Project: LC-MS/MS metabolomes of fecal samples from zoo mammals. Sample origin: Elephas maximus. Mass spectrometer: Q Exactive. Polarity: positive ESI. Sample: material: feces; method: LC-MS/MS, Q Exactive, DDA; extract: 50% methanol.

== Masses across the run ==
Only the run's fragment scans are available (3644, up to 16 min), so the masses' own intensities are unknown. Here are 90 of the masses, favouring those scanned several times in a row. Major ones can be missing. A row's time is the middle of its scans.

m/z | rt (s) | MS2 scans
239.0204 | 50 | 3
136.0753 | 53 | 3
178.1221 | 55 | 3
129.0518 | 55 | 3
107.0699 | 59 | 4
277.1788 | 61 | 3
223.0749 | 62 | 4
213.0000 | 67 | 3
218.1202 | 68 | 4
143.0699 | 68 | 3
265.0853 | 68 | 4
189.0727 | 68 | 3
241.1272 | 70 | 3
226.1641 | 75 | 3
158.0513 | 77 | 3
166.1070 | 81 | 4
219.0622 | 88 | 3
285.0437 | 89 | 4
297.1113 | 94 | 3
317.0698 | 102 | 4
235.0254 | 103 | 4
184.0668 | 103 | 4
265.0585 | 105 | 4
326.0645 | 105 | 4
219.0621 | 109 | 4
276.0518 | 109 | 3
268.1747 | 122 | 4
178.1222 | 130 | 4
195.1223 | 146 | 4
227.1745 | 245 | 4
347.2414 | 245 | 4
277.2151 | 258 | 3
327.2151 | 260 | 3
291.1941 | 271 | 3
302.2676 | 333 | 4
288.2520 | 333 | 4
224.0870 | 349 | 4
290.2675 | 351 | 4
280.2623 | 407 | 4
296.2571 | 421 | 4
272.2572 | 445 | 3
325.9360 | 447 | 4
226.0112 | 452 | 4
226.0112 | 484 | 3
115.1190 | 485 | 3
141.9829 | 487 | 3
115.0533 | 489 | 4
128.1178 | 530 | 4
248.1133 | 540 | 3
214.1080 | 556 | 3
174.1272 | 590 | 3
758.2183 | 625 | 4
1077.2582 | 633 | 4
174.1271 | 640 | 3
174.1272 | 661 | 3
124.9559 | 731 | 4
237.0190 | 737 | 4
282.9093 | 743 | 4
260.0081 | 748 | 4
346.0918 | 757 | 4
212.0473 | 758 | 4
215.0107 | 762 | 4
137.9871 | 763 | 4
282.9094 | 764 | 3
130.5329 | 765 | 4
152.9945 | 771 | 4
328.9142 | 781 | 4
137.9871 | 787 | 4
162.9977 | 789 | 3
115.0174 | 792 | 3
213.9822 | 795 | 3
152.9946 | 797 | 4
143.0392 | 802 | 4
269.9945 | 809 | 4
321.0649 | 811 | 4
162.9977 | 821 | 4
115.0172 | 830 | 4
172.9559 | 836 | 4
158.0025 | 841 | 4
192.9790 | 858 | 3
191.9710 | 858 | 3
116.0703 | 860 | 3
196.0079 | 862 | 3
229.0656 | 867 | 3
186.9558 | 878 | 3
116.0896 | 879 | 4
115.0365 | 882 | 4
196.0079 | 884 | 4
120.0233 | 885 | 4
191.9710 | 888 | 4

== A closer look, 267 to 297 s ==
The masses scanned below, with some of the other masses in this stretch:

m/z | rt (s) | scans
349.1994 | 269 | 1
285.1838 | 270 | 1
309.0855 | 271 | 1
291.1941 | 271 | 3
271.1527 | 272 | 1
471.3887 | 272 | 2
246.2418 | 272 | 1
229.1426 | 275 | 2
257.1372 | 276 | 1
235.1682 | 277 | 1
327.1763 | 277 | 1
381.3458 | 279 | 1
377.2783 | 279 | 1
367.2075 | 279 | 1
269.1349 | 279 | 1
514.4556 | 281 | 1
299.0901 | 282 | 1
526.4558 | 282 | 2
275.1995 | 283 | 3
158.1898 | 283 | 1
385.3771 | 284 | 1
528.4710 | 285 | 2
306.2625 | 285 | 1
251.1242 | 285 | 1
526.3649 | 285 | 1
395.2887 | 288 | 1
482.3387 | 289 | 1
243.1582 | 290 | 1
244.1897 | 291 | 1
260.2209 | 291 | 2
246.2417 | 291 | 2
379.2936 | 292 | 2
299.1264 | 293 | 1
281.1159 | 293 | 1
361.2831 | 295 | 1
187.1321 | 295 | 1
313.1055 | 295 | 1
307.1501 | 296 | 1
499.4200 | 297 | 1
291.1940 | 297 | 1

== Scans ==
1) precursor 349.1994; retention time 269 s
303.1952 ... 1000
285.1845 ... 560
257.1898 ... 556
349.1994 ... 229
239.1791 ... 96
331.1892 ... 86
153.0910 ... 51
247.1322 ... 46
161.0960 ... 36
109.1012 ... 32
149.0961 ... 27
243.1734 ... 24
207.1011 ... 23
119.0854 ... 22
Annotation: Ion C20H29O5+, likely [M+H]+ of C20H28O5; structure open.
Fragment ions:
  349.1994 precursor
  303.1952 C19H27O3+ (loss of CH2O2)
  285.1845 C19H25O2+ (loss of CH2O2 + H2O)
  257.1898 C18H25O+ (loss of C2H4O4)
  247.1322 C15H19O3+
  239.1791 C18H23+
  153.0910 C9H13O2+
Chance of each structure for C20H28O5 [M+H]+:
  Gibberellin A53, C=C1CC23CC1(O)CCC2C1(C)CCCC(C)(C(=O)O)C1C3C(=O)O (0.14)
  C=C1C(=O)OC23CCC4C(C)(C(=O)O)CCCC4(C)C2CCC1(O)C3 (0.09)
  something else (0.77)

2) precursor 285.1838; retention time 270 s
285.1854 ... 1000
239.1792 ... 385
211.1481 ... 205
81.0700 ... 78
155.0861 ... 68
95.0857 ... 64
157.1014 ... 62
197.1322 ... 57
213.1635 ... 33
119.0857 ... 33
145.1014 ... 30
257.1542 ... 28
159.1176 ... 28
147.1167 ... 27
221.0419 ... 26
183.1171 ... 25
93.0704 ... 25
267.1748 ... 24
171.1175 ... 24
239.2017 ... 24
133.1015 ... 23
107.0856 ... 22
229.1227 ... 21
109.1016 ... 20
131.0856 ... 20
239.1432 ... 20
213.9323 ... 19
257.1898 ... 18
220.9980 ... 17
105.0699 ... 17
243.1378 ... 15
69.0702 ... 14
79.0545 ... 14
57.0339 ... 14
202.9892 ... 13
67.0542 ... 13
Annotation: Composition C19H25O2+; not identified further.
Fragment ions:
  285.1854 precursor
  267.1748 C19H23O+ (loss of H2O)
  257.1898 C18H25O+ (loss of CO)
  257.1542 C17H21O2+ (loss of C2H4)
  243.1378 C16H19O2+ (loss of C3H6)
  239.1792 C18H23+ (loss of CH2O2)
  239.1432 C17H19O+ (loss of C2H6O)
  229.1227 C15H17O2+ (loss of C4H8)
  213.1635 C16H21+ (loss of C3H4O2)
  211.1481 C16H19+ (loss of C3H6O2)
  197.1322 C15H17+ (loss of C4H8O2)
  183.1171 C14H15+
  171.1175 C13H15+
  159.1176 C12H15+
  157.1014 C12H13+
  155.0861 C12H11+
  147.1167 C11H15+
  145.1014 C11H13+
  133.1015 C10H13+
  131.0856 C10H11+
  119.0857 C9H11+
  109.1016 C8H13+
  107.0856 C8H11+
  105.0699 C8H9+
  95.0857 C7H11+
  93.0704 C7H9+
  81.0700 C6H9+

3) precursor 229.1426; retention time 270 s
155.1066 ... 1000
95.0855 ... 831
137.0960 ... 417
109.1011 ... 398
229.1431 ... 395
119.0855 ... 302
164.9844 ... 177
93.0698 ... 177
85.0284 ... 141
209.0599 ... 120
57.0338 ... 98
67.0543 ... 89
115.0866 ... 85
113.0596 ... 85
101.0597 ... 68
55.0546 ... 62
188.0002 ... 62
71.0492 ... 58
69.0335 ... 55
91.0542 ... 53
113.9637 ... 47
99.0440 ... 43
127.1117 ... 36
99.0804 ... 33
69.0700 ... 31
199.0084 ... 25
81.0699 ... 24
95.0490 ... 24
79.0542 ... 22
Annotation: Ion C12H21O4+, likely [M+H]+ of C12H20O4; structure open.
Fragment ions:
  229.1431 precursor
  155.1066 C9H15O2+ (loss of C3H6O2)
  137.0960 C9H13O+ (loss of C3H8O3)
  119.0855 C9H11+
  113.0596 C6H9O2+
  109.1011 C8H13+
  101.0597 C5H9O2+
  99.0440 C5H7O2+
  95.0855 C7H11+
  93.0698 C7H9+
  91.0542 C7H7+
  85.0284 C4H5O2+
  71.0492 C4H7O+
  69.0335 C4H5O+
  67.0543 C5H7+
  57.0338 C3H5O+
  55.0546 C4H7+

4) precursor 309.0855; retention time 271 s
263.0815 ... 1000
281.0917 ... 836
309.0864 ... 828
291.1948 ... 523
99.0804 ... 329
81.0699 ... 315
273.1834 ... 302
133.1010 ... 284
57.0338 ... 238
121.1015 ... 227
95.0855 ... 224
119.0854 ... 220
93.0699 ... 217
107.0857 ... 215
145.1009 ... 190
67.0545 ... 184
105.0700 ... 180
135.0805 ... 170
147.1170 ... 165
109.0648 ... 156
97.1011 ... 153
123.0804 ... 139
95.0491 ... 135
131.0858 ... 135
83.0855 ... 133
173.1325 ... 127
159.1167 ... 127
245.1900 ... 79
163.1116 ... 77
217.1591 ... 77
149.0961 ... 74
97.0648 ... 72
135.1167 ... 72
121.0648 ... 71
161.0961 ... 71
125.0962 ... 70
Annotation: Ion C17H13N2O4+, likely [M+H]+ of C17H12N2O4; structure open.

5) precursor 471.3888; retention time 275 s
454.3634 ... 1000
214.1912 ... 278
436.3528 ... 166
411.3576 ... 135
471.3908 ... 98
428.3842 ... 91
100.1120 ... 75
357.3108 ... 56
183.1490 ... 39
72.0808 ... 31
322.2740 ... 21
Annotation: Ion C25H51N4O4+, likely [M+H]+ of C25H50N4O4; structure open.
Fragment ions:
  471.3908 precursor
  454.3634 C25H48N3O4+ (loss of NH3)
  436.3528 C25H46N3O3+ (loss of H2O + NH3)
  428.3842 C24H50N3O3+ (loss of HNCO)
  411.3576 C24H47N2O3+ (loss of CH4N2O)
  357.3108 C20H41N2O3+
  214.1912 C11H24N3O+
  100.1120 C6H14N+
Chance of each structure for C25H50N4O4 [M+H]+:
  NC(=O)NCCCCNCCCCCCNC(=O)CCCCCCCCCCCCC(=O)O (in silico) (0.12)
  something else (0.88)

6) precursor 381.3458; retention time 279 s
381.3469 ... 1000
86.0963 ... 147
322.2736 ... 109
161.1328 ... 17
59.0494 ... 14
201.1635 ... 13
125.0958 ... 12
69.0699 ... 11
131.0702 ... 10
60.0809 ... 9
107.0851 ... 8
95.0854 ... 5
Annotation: Ion formula probably C23H45N2O2+.
Fragment ions:
  381.3469 precursor
  322.2736 C20H36NO2+ (loss of C3H9N)
  201.1635 C15H21+
  161.1328 C12H17+
  125.0958 C8H13O+
  107.0851 C8H11+
  86.0963 C5H12N+
  69.0699 C5H9+
  60.0809 C3H10N+
  59.0494 C3H7O+

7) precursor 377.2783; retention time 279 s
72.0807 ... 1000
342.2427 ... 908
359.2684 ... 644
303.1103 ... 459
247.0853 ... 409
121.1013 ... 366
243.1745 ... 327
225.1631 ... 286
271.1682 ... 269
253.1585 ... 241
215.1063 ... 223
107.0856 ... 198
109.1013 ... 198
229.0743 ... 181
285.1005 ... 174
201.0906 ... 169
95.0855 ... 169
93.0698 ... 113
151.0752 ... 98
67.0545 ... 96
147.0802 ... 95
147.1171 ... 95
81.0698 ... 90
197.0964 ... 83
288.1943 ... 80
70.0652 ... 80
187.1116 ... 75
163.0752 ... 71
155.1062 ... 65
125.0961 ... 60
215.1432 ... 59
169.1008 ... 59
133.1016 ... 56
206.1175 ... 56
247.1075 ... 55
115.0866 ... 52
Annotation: Ion C22H37N2O3+, likely [M+H]+ of C22H36N2O3; structure open.
Fragment ions:
  359.2684 C22H35N2O2+ (loss of H2O)
  342.2427 C22H32NO2+ (loss of H2O + NH3)
  243.1745 C17H23O+
  215.1432 C15H19O+
  206.1175 C12H16NO2+
  201.0906 C13H13O2+
  197.0964 C14H13O+
  187.1116 C13H15O+
  169.1008 C13H13+
  163.0752 C10H11O2+
  155.1062 C9H15O2+
  151.0752 C9H11O2+
  147.1171 C11H15+
  147.0802 C10H11O+
  133.1016 C10H13+
  125.0961 C8H13O+
  121.1013 C9H13+
  115.0866 C5H11N2O+
  109.1013 C8H13+
  107.0856 C8H11+
  95.0855 C7H11+
  93.0698 C7H9+
  81.0698 C6H9+
  72.0807 C4H10N+
  70.0652 C4H8N+
  67.0545 C5H7+

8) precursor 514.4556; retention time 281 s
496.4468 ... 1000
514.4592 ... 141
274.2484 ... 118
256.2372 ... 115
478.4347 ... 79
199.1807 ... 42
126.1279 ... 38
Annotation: Ion C29H60N3O4+, likely [M+H]+ of C29H59N3O4; structure open.
Fragment ions:
  514.4592 precursor
  496.4468 C29H58N3O3+ (loss of H2O)
  274.2484 C14H32N3O2+
  256.2372 C14H30N3O+
  199.1807 C11H23N2O+

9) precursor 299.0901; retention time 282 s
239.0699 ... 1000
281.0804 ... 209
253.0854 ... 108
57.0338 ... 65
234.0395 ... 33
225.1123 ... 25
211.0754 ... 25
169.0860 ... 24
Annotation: Composition C17H15O5+; not identified further.
Fragment ions:
  281.0804 C17H13O4+ (loss of H2O)
  253.0854 C16H13O3+ (loss of CH2O2)
  239.0699 C15H11O3+ (loss of C2H4O2)
  57.0338 C3H5O+

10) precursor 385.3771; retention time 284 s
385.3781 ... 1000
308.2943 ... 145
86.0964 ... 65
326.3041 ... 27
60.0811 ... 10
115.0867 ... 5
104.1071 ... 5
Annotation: Ion formula probably C23H49N2O2+.
Fragment ions:
  385.3781 precursor
  308.2943 C20H38NO+
  86.0964 C5H12N+
  60.0811 C3H10N+

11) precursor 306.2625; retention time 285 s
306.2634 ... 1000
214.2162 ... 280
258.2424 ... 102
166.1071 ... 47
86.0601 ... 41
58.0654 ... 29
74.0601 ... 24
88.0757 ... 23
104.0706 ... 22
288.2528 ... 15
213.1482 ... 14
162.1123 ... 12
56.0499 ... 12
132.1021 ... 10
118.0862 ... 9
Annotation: Ion formula probably C16H36NO4+.
Fragment ions:
  306.2634 precursor
  288.2528 C16H34NO3+ (loss of H2O)
  258.2424 C15H32NO2+ (loss of CH4O2)
  214.2162 C13H28NO+ (loss of C3H8O3)
  166.1071 C6H16NO4+
  162.1123 C7H16NO3+
  104.0706 C4H10NO2+
  88.0757 C4H10NO+
  86.0601 C4H8NO+
  74.0601 C3H8NO+
  58.0654 C3H8N+
  56.0499 C3H6N+
Chance of each structure for C16H35NO4 [M+H]+:
  3-[decyl(2,3-dihydroxypropyl)amino]propane-1,2-diol, CCCCCCCCCCN(CC(O)CO)CC(O)CO (0.09)
  CCCCCCCCCC[N+]([O-])(CCO)CCOCCO (in silico) (0.06)
  something else (0.85)

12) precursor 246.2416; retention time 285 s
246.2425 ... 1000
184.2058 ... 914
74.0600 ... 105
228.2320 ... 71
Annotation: Ion C14H32NO2+, likely [M+H]+ of C14H31NO2; structure open.
Fragment ions:
  246.2425 precursor
  228.2320 C14H30NO+ (loss of H2O)
  184.2058 C12H26N+ (loss of C2H6O2)
  74.0600 C3H8NO+

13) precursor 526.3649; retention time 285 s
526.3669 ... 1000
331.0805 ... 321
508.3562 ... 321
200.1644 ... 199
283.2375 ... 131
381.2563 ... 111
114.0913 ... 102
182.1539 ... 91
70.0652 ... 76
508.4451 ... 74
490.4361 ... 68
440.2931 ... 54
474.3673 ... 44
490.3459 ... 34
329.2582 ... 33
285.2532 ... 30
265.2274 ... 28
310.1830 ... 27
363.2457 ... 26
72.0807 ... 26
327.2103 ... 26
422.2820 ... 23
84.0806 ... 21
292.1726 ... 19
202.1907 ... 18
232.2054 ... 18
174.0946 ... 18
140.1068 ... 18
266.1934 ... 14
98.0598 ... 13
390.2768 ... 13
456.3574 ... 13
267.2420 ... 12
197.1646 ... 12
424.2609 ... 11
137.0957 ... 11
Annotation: Mass differences fit H2O to 508.3562, 2 H2O to 490.3459. By mass alone: 140.1068 C8H14NO+, 114.0913 C6H12NO+, 84.0806 C5H10N+, 72.0807 C4H10N+, 70.0652 C4H8N+. Possible markers: 70.0652 (proline immonium).

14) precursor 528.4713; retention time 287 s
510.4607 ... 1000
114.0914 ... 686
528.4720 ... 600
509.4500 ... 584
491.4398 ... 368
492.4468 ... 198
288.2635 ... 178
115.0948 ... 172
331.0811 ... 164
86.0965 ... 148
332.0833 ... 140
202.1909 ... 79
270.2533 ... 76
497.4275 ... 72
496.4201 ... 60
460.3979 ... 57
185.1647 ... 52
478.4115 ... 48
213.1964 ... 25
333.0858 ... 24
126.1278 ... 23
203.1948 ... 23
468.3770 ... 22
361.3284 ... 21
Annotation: Ion formula probably C30H62N3O4+.

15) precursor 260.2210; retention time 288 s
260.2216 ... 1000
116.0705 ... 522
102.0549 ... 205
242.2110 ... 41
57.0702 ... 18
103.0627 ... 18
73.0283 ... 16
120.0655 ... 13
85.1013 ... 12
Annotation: Ion C14H30NO3+, likely [M+H]+ of C14H29NO3; structure open.
Fragment ions:
  260.2216 precursor
  242.2110 C14H28NO2+ (loss of H2O)
  116.0705 C5H10NO2+
  102.0549 C4H8NO2+

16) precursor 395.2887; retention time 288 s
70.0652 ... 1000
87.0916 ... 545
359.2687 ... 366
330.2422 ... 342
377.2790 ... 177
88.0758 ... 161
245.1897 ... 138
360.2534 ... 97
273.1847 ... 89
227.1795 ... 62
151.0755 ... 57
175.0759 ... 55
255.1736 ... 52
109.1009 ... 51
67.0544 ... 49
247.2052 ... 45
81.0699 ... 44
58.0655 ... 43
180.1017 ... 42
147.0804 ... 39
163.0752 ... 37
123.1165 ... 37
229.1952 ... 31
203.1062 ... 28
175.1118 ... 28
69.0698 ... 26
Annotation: Ion C22H39N2O4+, likely [M+H]+ of C22H38N2O4; structure open.
Fragment ions:
  377.2790 C22H37N2O3+ (loss of H2O)
  360.2534 C22H34NO3+ (loss of H2O + NH3)
  359.2687 C22H35N2O2+ (loss of 2 H2O)
  330.2422 C21H32NO2+
  247.2052 C17H27O+
  245.1897 C17H25O+
  180.1017 C10H14NO2+
  175.0759 C11H11O2+
  151.0755 C9H11O2+
  109.1009 C8H13+
  88.0758 C4H10NO+
  87.0916 C4H11N2+
  81.0699 C6H9+
  70.0652 C4H8N+
  67.0544 C5H7+
  58.0655 C3H8N+

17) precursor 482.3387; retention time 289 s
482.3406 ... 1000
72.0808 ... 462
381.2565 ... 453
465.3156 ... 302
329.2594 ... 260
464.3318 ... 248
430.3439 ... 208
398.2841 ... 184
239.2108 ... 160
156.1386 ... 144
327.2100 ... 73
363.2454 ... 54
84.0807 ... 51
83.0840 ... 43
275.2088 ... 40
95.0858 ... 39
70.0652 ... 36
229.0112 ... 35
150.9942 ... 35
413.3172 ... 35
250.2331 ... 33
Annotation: Formula candidates: C26H48N3O3S+ 0.81. The first would be C26H47N3O3S as [M+H]+. If C26H48N3O3S+: fragments: 465.3156 C26H45N2O3S+, 430.3439 C26H44N3O2+, 413.3172 C26H41N2O2+, 398.2841 C21H40N3O2S+, 381.2565 C21H37N2O2S+, 363.2454 C21H35N2OS+, 329.2594 C21H33N2O+, 327.2100 C17H31N2O2S+, 239.2108 C14H27N2O+, 156.1386 C9H18NO+, 95.0858 C7H11+, 84.0807 C5H10N+, 72.0808 C4H10N+, 70.0652 C4H8N+.

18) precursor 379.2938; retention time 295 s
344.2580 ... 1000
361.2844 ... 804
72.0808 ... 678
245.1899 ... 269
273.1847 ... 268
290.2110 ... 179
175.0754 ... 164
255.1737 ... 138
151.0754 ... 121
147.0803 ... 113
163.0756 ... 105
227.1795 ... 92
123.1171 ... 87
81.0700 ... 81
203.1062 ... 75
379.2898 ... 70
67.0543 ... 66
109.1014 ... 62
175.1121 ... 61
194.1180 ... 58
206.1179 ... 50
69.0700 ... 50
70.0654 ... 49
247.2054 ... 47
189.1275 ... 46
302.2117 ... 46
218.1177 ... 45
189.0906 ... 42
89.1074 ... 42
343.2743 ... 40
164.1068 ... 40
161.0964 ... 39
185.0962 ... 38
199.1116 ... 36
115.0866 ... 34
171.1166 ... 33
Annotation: Ion C22H39N2O3+, likely [M+H]+ of C22H38N2O3; structure open.
Fragment ions:
  361.2844 C22H37N2O2+ (loss of H2O)
  344.2580 C22H34NO2+ (loss of H2O + NH3)
  343.2743 C22H35N2O+ (loss of 2 H2O)
  302.2117 C19H28NO2+
  290.2110 C18H28NO2+ (loss of C4H11NO)
  247.2054 C17H27O+
  245.1899 C17H25O+
  206.1179 C12H16NO2+
  203.1062 C13H15O2+
  194.1180 C11H16NO2+
  189.1275 C13H17O+
  189.0906 C12H13O2+
  175.1121 C12H15O+
  175.0754 C11H11O2+
  163.0756 C10H11O2+
  151.0754 C9H11O2+
  147.0803 C10H11O+
  123.1171 C9H15+
  109.1014 C8H13+
  89.1074 C4H13N2+
  81.0700 C6H9+
  72.0808 C4H10N+
  70.0654 C4H8N+
  69.0700 C5H9+
  67.0543 C5H7+

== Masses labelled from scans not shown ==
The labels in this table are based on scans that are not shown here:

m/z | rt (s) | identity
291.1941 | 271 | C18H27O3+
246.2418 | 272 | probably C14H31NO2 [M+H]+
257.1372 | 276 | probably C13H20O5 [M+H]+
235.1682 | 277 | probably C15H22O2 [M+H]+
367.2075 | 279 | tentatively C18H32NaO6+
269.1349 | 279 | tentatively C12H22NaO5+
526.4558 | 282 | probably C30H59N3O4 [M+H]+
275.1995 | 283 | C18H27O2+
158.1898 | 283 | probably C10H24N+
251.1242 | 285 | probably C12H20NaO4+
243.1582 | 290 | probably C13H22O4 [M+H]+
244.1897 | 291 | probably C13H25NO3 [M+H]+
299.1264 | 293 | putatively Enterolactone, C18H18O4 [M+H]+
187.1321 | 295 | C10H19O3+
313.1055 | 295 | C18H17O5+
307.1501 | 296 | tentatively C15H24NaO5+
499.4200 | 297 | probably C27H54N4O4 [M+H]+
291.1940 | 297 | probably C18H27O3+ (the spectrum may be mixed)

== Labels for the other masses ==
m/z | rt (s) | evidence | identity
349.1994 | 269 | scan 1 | probably C20H28O5 [M+H]+
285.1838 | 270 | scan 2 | C19H25O2+
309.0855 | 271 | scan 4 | probably C17H12N2O4 [M+H]+
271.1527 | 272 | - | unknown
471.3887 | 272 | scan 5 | probably C25H50N4O4 [M+H]+
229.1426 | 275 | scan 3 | probably C12H20O4 [M+H]+
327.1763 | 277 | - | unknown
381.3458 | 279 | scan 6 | tentatively C23H45N2O2+
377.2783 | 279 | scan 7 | probably C22H36N2O3 [M+H]+
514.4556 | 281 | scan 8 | probably C29H59N3O4 [M+H]+
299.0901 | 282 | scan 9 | C17H15O5+
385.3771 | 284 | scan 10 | tentatively C23H49N2O2+
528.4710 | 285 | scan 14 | tentatively C30H62N3O4+
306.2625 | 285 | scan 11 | tentatively C16H36NO4+
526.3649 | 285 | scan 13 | unknown
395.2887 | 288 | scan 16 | probably C22H38N2O4 [M+H]+
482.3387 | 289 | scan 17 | unknown
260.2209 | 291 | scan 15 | probably C14H29NO3 [M+H]+
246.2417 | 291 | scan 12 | probably C14H31NO2 [M+H]+
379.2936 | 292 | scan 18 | probably C22H38N2O3 [M+H]+
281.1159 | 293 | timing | probably [M+H-H2O]+ of the molecule that gives 299.1264 (putatively Enterolactone)
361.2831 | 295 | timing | probably [M+H-H2O]+ of the molecule that gives 379.2936 (C22H38N2O3)

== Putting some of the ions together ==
- At 292 s, 2 masses probably come from one molecule, C22H38N2O3: 379.2936 [M+H]+ and 361.2831 [M+H-H2O]+.
- At 293 s, 2 masses probably come from one molecule, putatively Enterolactone (C18H18O4): 299.1264 [M+H]+ and 281.1159 [M+H-H2O]+.